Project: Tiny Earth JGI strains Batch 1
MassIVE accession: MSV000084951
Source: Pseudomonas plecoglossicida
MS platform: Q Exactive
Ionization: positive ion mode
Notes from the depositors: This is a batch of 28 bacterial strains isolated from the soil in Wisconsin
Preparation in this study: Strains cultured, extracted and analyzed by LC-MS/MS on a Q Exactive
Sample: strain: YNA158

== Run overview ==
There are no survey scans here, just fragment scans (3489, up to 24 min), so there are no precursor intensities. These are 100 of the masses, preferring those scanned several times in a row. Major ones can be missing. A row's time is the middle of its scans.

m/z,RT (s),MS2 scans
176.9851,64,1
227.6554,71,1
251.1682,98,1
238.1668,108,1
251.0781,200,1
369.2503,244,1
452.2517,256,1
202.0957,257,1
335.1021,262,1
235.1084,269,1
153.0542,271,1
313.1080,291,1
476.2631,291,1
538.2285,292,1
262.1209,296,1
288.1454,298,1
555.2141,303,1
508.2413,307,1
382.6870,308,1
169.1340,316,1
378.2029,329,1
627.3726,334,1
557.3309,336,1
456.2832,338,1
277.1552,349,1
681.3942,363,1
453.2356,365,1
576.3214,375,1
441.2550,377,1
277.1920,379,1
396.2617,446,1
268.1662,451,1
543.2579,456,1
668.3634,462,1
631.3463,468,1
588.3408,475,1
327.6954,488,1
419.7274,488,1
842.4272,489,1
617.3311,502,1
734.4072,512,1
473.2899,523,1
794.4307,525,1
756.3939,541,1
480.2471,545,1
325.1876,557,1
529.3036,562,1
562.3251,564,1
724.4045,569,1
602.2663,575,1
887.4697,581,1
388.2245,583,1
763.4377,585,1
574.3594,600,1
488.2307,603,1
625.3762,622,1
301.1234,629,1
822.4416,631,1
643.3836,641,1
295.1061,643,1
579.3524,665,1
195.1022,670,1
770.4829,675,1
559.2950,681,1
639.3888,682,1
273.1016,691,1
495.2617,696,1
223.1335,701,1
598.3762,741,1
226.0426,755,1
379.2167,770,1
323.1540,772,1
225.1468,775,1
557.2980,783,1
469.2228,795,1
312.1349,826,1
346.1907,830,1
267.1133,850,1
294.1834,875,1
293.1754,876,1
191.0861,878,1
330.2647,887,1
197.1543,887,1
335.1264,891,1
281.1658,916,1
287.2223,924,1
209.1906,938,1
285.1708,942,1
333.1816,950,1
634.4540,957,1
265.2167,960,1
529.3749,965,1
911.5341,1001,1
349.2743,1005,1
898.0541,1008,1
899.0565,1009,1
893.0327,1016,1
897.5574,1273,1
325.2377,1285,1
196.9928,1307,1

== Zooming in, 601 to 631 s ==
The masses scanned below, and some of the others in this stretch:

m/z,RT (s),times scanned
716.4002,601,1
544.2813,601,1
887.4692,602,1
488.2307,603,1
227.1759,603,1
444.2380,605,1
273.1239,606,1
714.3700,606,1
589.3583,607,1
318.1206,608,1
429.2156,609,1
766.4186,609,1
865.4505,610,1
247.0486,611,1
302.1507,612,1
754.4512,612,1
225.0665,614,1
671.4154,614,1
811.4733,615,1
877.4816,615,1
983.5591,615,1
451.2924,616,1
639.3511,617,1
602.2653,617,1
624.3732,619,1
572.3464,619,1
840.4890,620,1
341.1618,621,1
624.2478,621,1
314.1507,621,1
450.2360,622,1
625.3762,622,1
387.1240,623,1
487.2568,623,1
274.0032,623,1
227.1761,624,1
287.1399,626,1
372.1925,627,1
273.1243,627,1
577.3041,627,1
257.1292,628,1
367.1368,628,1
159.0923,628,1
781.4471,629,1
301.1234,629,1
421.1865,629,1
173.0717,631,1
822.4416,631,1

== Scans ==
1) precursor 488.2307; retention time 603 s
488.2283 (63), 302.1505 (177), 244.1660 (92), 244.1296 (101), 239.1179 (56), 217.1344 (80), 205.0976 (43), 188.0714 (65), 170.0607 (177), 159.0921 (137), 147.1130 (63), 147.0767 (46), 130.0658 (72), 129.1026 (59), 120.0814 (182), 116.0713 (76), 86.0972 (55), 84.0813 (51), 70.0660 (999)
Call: [M+H]+ of C27H29N5O4; probably NC(Cc1c[nH]c2ccccc12)C(=O)N1CCCC1C(=O)NC(Cc1c[nH]c2ccccc12)C(=O)O or a near isomer.
Annotated peaks:
- 70.0660 = C4H8N+
- 84.0813 = C5H10N+
- 86.0972 = C5H12N+
- 116.0713 = C5H10NO2+
- 120.0814 = C8H10N+
- 129.1026 = C6H13N2O+
- 130.0658 = C9H8N+
- 147.0767 = C5H11N2O3+
- 147.1130 = C6H15N2O2+
- 159.0921 = C10H11N2+
- 170.0607 = C11H8NO+
- 188.0714 = C11H10NO2+
- 205.0976 = C11H13N2O2+
- 217.1344 = C13H17N2O+
- 239.1179 = C15H15N2O+
- 244.1296 = C10H18N3O4+
- 244.1660 = C11H22N3O3+
- 302.1505 = C16H20N3O3+
- 488.2283 = precursor

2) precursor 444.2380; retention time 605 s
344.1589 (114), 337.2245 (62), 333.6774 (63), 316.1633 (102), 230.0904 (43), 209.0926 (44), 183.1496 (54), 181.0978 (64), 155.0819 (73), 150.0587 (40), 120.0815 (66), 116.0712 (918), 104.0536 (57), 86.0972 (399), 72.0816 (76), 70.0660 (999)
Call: Small ions: 155.0819 C7H11N2O2+, 120.0815 C8H10N+, 116.0712 C5H10NO2+, 86.0972 C5H12N+. Often a marker: 86.0972 (leucine or isoleucine immonium); isomers are possible.

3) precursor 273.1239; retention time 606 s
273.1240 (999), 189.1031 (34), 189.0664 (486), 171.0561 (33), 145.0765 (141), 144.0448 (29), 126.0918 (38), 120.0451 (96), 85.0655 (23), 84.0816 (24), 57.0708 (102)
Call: C15H17N2O3+; most likely C15H16N2O3 as [M+H]+. No structure assigned.
Annotated peaks:
- 57.0708 = C4H9+
- 84.0816 = C5H10N+
- 85.0655 = C5H9O+
- 120.0451 = C7H6NO+
- 126.0918 = C7H12NO+
- 144.0448 = C9H6NO+
- 145.0765 = C9H9N2+
- 171.0561 = C10H7N2O+
- 189.0664 = C10H9N2O2+ loss of C5H8O
- 189.1031 = C11H13N2O+ loss of C4H4O2
- 273.1240 = precursor

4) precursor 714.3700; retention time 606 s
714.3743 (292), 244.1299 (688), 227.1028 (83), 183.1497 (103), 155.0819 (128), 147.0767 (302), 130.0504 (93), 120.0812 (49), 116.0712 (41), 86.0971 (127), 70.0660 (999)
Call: Small ions: 155.0819 C7H11N2O2+, 147.0767 C5H11N2O3+, 130.0504 C5H8NO3+, 86.0971 C5H12N+.

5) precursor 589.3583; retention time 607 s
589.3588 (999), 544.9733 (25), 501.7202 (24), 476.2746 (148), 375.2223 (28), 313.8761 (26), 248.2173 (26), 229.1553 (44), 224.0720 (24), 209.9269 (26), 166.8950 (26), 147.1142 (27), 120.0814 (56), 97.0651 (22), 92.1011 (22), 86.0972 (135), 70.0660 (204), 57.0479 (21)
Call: Small ions: 120.0814 C8H10N+, 97.0651 C6H9O+, 86.0972 C5H12N+. Often a marker: 120.0814 (phenylalanine immonium), 86.0972 (leucine or isoleucine immonium); isomers are possible.

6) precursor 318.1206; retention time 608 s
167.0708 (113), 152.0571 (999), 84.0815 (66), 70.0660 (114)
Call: Small ions: 167.0708 C9H11O3+, 84.0815 C5H10N+. Formula candidates: C14H24NO3S2+ 0.09.

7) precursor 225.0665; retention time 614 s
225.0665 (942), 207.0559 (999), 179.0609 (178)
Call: [M+H]+ of C13H8N2O2; probably phenazine-1-carboxylic acid, O=C(O)c1cccc2nc3ccccc3nc12 or a near isomer. Class: Diazanaphthalenes.
Annotated peaks:
- 179.0609 = C12H7N2+ loss of CH2O2
- 207.0559 = C13H7N2O+ loss of H2O
- 225.0665 = precursor
Chance of each structure for C13H8N2O2 [M+H]+:
- phenazine-1-carboxylic acid, O=C(O)c1cccc2nc3ccccc3nc12 (45%)
- none of these (55%)

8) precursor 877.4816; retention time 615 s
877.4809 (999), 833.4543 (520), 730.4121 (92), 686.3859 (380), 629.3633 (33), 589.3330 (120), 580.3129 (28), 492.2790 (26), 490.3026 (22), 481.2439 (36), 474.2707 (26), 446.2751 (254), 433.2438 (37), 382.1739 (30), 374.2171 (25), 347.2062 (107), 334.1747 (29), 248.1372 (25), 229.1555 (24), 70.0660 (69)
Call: C43H66N8NaO10+; most likely C43H66N8O10 as [M+Na]+. No structure assigned. Class: Polypeptides.
Annotated peaks:
- 70.0660 = C4H8N+
- 229.1555 = C11H21N2O3+
- 334.1747 = C15H25N3NaO4+
- 382.1739 = C16H24N5O6+
- 686.3859 = C32H53N7NaO8+
- 730.4121 = C34H57N7NaO9+
- 833.4543 = C41H62N8NaO9+ loss of C2H4O
- 877.4809 = precursor
Chance of each structure for C43H66N8O10 [M+Na]+:
- CC(C)C(NC(=O)C(NC(=O)C1CCCN1C(=O)C(N)C(C)O)C(C)C)C(=O)NC(C(=O)N1CCCC1C(=O)N1CCCC1C(=O)NC(Cc1ccccc1)C(=O)O)C(C)C (48%)
- none of these (52%)

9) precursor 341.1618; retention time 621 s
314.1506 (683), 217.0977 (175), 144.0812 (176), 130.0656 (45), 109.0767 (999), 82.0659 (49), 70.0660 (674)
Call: C18H21N4O3+; most likely C18H20N4O3 as [M+H]+. No structure assigned. Class: Carboxylic acids and derivatives.
Annotated peaks:
- 70.0660 = C4H8N+
- 82.0659 = C5H8N+
- 109.0767 = C6H9N2+
- 130.0656 = C9H8N+
- 144.0812 = C10H10N+
- 217.0977 = C12H13N2O2+
- 314.1506 = C17H20N3O3+ loss of HCN
Chance of each structure for C18H20N4O3 [M+H]+:
- N#CCN1CCCC1C(=O)NC(Cc1c[nH]c2ccccc12)C(=O)O (in silico) (20%)
- none of these (80%)

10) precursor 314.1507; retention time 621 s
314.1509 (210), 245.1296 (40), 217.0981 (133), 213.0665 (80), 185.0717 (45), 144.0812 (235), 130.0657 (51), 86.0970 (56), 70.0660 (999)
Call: [M+H]+ of C17H19N3O3; a weak lead is O=C(O)C1Cc2c([nH]c3ccccc23)CN1C(=O)C1CCCN1 or something close to it.
Annotated peaks:
- 70.0660 = C4H8N+
- 86.0970 = C5H12N+
- 130.0657 = C9H8N+
- 144.0812 = C10H10N+
- 185.0717 = C11H9N2O+
- 213.0665 = C12H9N2O2+
- 217.0981 = C12H13N2O2+ loss of C5H7NO
- 245.1296 = C14H17N2O2+ loss of C3H3NO
- 314.1509 = precursor
Chance of each structure for C17H19N3O3 [M+H]+:
- O=C(O)C1Cc2c([nH]c3ccccc23)CN1C(=O)C1CCCN1 (41%)
- none of these (59%)

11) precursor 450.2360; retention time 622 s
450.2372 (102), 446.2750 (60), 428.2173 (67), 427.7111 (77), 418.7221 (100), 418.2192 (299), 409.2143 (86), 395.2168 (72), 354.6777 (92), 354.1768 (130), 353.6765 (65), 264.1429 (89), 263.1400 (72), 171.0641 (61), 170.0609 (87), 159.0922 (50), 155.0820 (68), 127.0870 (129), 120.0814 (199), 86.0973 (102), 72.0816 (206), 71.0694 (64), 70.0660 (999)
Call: Tentative composition C21H32N5O6+.
Annotated peaks:
- 70.0660 = C4H8N+
- 72.0816 = C4H10N+
- 86.0973 = C5H12N+
- 120.0814 = C8H10N+
- 127.0870 = C6H11N2O+
- 155.0820 = C7H11N2O2+
- 159.0922 = C10H11N2+
- 170.0609 = C11H8NO+
- 263.1400 = C14H19N2O3+
- 450.2372 = precursor

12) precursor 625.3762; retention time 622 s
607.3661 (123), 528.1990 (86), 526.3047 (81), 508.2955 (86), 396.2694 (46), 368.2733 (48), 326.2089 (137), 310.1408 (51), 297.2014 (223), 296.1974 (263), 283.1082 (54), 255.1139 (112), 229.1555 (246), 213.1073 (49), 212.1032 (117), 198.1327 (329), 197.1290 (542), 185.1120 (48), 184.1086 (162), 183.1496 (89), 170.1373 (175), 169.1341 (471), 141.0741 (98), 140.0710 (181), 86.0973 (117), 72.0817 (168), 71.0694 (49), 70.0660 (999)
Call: C29H50N7O8+; most likely C29H49N7O8 as [M+H]+. No structure assigned. Class: Carboxylic acids and derivatives. The selected precursor is its M+1 isotope peak.

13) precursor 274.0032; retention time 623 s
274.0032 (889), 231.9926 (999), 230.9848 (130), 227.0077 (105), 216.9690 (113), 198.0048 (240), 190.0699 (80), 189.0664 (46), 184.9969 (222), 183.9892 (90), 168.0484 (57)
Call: Likely 7-hydroxy-5,8-bis(methylsulanyl)-4H-1,4-benzothiazin-3-one, CSc1cc(O)c(SC)c2c1NC(=O)CS2 (C10H11NO2S3, [M+H]+). Class: Benzothiazines.
Annotated peaks:
- 168.0484 = C8H10NOS+
- 183.9892 = C7H6NOS2+ loss of C3H6OS
- 184.9969 = C7H7NOS2+•
- 198.0048 = C8H8NOS2+ loss of C2H4OS
- 216.9690 = C7H7NOS3+•
- 227.0077 = C9H9NO2S2+•
- 230.9848 = C8H9NOS3+•
- 231.9926 = C8H10NOS3+ loss of C2H2O
- 274.0032 = precursor
Chance of each structure for C10H11NO2S3 [M+H]+:
- 7-hydroxy-5,8-bis(methylsulanyl)-4H-1,4-benzothiazin-3-one, CSc1cc(O)c(SC)c2c1NC(=O)CS2 (80%)
- none of these (20%)

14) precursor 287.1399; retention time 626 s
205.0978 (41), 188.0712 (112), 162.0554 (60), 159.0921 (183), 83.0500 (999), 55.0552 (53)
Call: [M+H]+ of C16H18N2O3; a weak lead is CC(C)=CC(=O)NC(Cc1c[nH]c2ccccc12)C(=O)O or something close to it. Class: Carboxylic acids and derivatives.
Annotated peaks:
- 55.0552 = C4H7+
- 83.0500 = C5H7O+
- 159.0921 = C10H11N2+
- 162.0554 = C9H8NO2+
- 188.0712 = C11H10NO2+ loss of C5H9NO
- 205.0978 = C11H13N2O2+ loss of C5H6O

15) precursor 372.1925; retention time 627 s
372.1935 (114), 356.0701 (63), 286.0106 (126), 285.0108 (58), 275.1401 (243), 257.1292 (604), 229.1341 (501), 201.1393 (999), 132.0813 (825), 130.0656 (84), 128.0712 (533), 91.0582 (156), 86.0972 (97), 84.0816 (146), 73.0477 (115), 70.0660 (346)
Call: C20H26N3O4+; most likely C20H25N3O4 as [M+H]+. No structure assigned. Class: Carboxylic acids and derivatives.
Annotated peaks:
- 70.0660 = C4H8N+
- 84.0816 = C5H10N+
- 86.0972 = C5H12N+
- 128.0712 = C6H10NO2+
- 130.0656 = C9H8N+
- 132.0813 = C9H10N+
- 201.1393 = C13H17N2+
- 229.1341 = C14H17N2O+
- 257.1292 = C15H17N2O2+
- 275.1401 = C15H19N2O3+ loss of C5H7NO
- 372.1935 = precursor
Chance of each structure for C20H25N3O4 [M+H]+:
- O=C(O)C1CCCN1C(=O)C(Cc1ccccc1)N1CN2CCCC2C1=O (in silico) (10%)
- none of these (90%)

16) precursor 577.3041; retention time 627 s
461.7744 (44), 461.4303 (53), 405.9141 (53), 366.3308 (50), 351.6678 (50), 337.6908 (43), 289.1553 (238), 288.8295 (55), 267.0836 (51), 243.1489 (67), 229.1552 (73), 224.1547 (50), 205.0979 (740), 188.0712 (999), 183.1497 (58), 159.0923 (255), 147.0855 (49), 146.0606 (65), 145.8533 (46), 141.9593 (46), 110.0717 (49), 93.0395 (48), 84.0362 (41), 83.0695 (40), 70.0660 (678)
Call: [2M+H]+ of C16H20N2O3; a weak lead is Trp-C5:0, CCCCC(=O)NC(Cc1c[nH]c2ccccc12)C(=O)O or something close to it. This ion alone may not settle the call.
Annotated peaks:
- 70.0660 = C4H8N+
- 110.0717 = C5H8N3+
- 146.0606 = C9H8NO+
- 159.0923 = C10H11N2+
- 183.1497 = C10H19N2O+
- 188.0712 = C11H10NO2+
- 205.0979 = C11H13N2O2+
- 229.1552 = C11H21N2O3+
- 289.1553 = C16H21N2O3+

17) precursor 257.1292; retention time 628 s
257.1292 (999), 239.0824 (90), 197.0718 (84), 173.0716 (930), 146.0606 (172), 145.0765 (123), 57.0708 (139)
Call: Composition C15H17N2O2+; not identified further.
Annotated peaks:
- 57.0708 = C4H9+
- 145.0765 = C9H9N2+
- 146.0606 = C9H8NO+
- 173.0716 = C10H9N2O+ loss of C5H8O
- 197.0718 = C12H9N2O+ loss of C3H8O
- 257.1292 = precursor

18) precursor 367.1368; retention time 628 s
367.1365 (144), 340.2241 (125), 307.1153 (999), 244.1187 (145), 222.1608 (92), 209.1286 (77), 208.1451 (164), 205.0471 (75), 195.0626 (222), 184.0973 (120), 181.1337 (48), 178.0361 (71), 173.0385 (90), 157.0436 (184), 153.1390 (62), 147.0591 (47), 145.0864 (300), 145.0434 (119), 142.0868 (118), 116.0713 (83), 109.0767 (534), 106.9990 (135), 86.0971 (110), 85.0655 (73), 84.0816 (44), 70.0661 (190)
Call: Mass differences fit C2H4O2 to 307.1153. Formula candidates: C14H27N2O5S2+ 0.65; C14H19N6O6+ 0.22. Top candidate: [M+H]+ of C14H26N2O5S2. Assuming C14H27N2O5S2+: assigned ions: 307.1153 C12H23N2O3S2+, 209.1286 C11H17N2O2+, 205.0471 C7H13N2OS2+, 195.0626 C6H15N2OS2+, 184.0973 C9H14NO3+, 181.1337 C10H17N2O+, 178.0361 C6H12NOS2+, 157.0436 C6H9N2OS+, 153.1390 C9H17N2+, 147.0591 C5H11N2OS+, 145.0864 C7H13O3+, 145.0434 C5H9N2OS+, 142.0868 C7H12NO2+, 116.0713 C5H10NO2+, 109.0767 C6H9N2+, 106.9990 C3H7S2+, 86.0971 C5H12N+, 85.0655 C5H9O+, 84.0816 C5H10N+, 70.0661 C4H8N+.

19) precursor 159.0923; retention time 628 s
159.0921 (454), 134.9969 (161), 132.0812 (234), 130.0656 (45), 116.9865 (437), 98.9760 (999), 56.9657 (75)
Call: Tentative composition C10H11N2+. Much of the strong signal is not assigned to this ion.

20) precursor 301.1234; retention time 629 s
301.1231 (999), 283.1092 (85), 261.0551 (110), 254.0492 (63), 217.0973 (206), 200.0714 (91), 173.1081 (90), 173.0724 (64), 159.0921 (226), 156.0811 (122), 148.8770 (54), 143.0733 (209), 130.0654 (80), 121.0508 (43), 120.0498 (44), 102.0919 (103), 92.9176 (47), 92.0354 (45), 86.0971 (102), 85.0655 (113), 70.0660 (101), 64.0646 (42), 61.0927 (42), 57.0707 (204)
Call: Small ions: 173.1081 C11H13N2+, 159.0921 C10H11N2+, 156.0811 C11H10N+, 130.0654 C9H8N+, 102.0919 C5H12NO+, 86.0971 C5H12N+, 85.0655 C5H9O+. Often a marker: 159.0921 (tryptophan immonium), 130.0654 (indole methylene), 86.0971 (leucine or isoleucine immonium); isomers are possible.

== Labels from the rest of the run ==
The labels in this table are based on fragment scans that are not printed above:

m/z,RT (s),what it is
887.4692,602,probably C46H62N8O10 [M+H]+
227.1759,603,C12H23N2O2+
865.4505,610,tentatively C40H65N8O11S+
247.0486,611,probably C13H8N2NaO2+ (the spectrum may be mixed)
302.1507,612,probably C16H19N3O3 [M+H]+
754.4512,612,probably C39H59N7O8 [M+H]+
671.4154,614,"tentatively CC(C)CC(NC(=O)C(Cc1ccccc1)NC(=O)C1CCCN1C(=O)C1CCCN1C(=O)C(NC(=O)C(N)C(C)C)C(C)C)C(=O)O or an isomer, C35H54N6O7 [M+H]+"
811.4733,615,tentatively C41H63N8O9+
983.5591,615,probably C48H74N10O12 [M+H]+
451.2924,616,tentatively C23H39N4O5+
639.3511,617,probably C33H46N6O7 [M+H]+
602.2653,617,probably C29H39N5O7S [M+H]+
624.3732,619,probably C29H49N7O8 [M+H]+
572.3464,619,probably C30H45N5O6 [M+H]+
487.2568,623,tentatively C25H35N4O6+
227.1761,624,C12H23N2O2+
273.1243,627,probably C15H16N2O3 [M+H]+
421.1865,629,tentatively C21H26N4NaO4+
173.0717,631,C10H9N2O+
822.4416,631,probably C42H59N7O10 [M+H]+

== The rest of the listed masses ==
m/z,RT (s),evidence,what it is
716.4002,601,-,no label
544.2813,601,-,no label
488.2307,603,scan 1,"likely NC(Cc1c[nH]c2ccccc12)C(=O)N1CCCC1C(=O)NC(Cc1c[nH]c2ccccc12)C(=O)O or an isomer, C27H29N5O4 [M+H]+"
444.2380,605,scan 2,no label
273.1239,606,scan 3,probably C15H16N2O3 [M+H]+
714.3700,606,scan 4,no label
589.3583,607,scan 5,no label
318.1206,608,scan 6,no label
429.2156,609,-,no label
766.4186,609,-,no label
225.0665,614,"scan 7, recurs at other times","likely phenazine-1-carboxylic acid or an isomer, C13H8N2O2 [M+H]+ (perhaps background, or a peak's tail)"
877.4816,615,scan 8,probably C43H66N8O10 [M+Na]+
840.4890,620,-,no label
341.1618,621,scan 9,probably C18H20N4O3 [M+H]+
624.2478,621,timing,probably [M+Na]+ of the molecule that gives 602.2653 (C29H39N5O7S)
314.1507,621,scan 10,"tentatively O=C(O)C1Cc2c([nH]c3ccccc23)CN1C(=O)C1CCCN1 or an isomer, C17H19N3O3 [M+H]+"
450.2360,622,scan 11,tentatively C21H32N5O6+
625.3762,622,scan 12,perhaps an isotope peak of C29H50N7O8+
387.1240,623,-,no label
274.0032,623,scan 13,"likely 7-hydroxy-5,8-bis(methylsulanyl)-4H-1,4-benzothiazin-3-one, C10H11NO2S3 [M+H]+"
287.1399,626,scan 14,"tentatively CC(C)=CC(=O)NC(Cc1c[nH]c2ccccc12)C(=O)O or an isomer, C16H18N2O3 [M+H]+"
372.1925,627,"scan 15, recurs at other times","probably C20H25N3O4 [M+H]+ (perhaps background, or a peak's tail)"
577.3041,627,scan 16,"tentatively Trp-C5:0 or an isomer, C16H20N2O3 [2M+H]+"
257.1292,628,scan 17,C15H17N2O2+
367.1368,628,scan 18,no label
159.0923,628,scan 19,tentatively C10H11N2+ (the spectrum may be mixed)
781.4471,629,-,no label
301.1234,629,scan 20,no label

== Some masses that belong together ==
- At 617 s, 2 masses probably come from one molecule, C29H39N5O7S: 602.2653 [M+H]+ and 624.2478 [M+Na]+.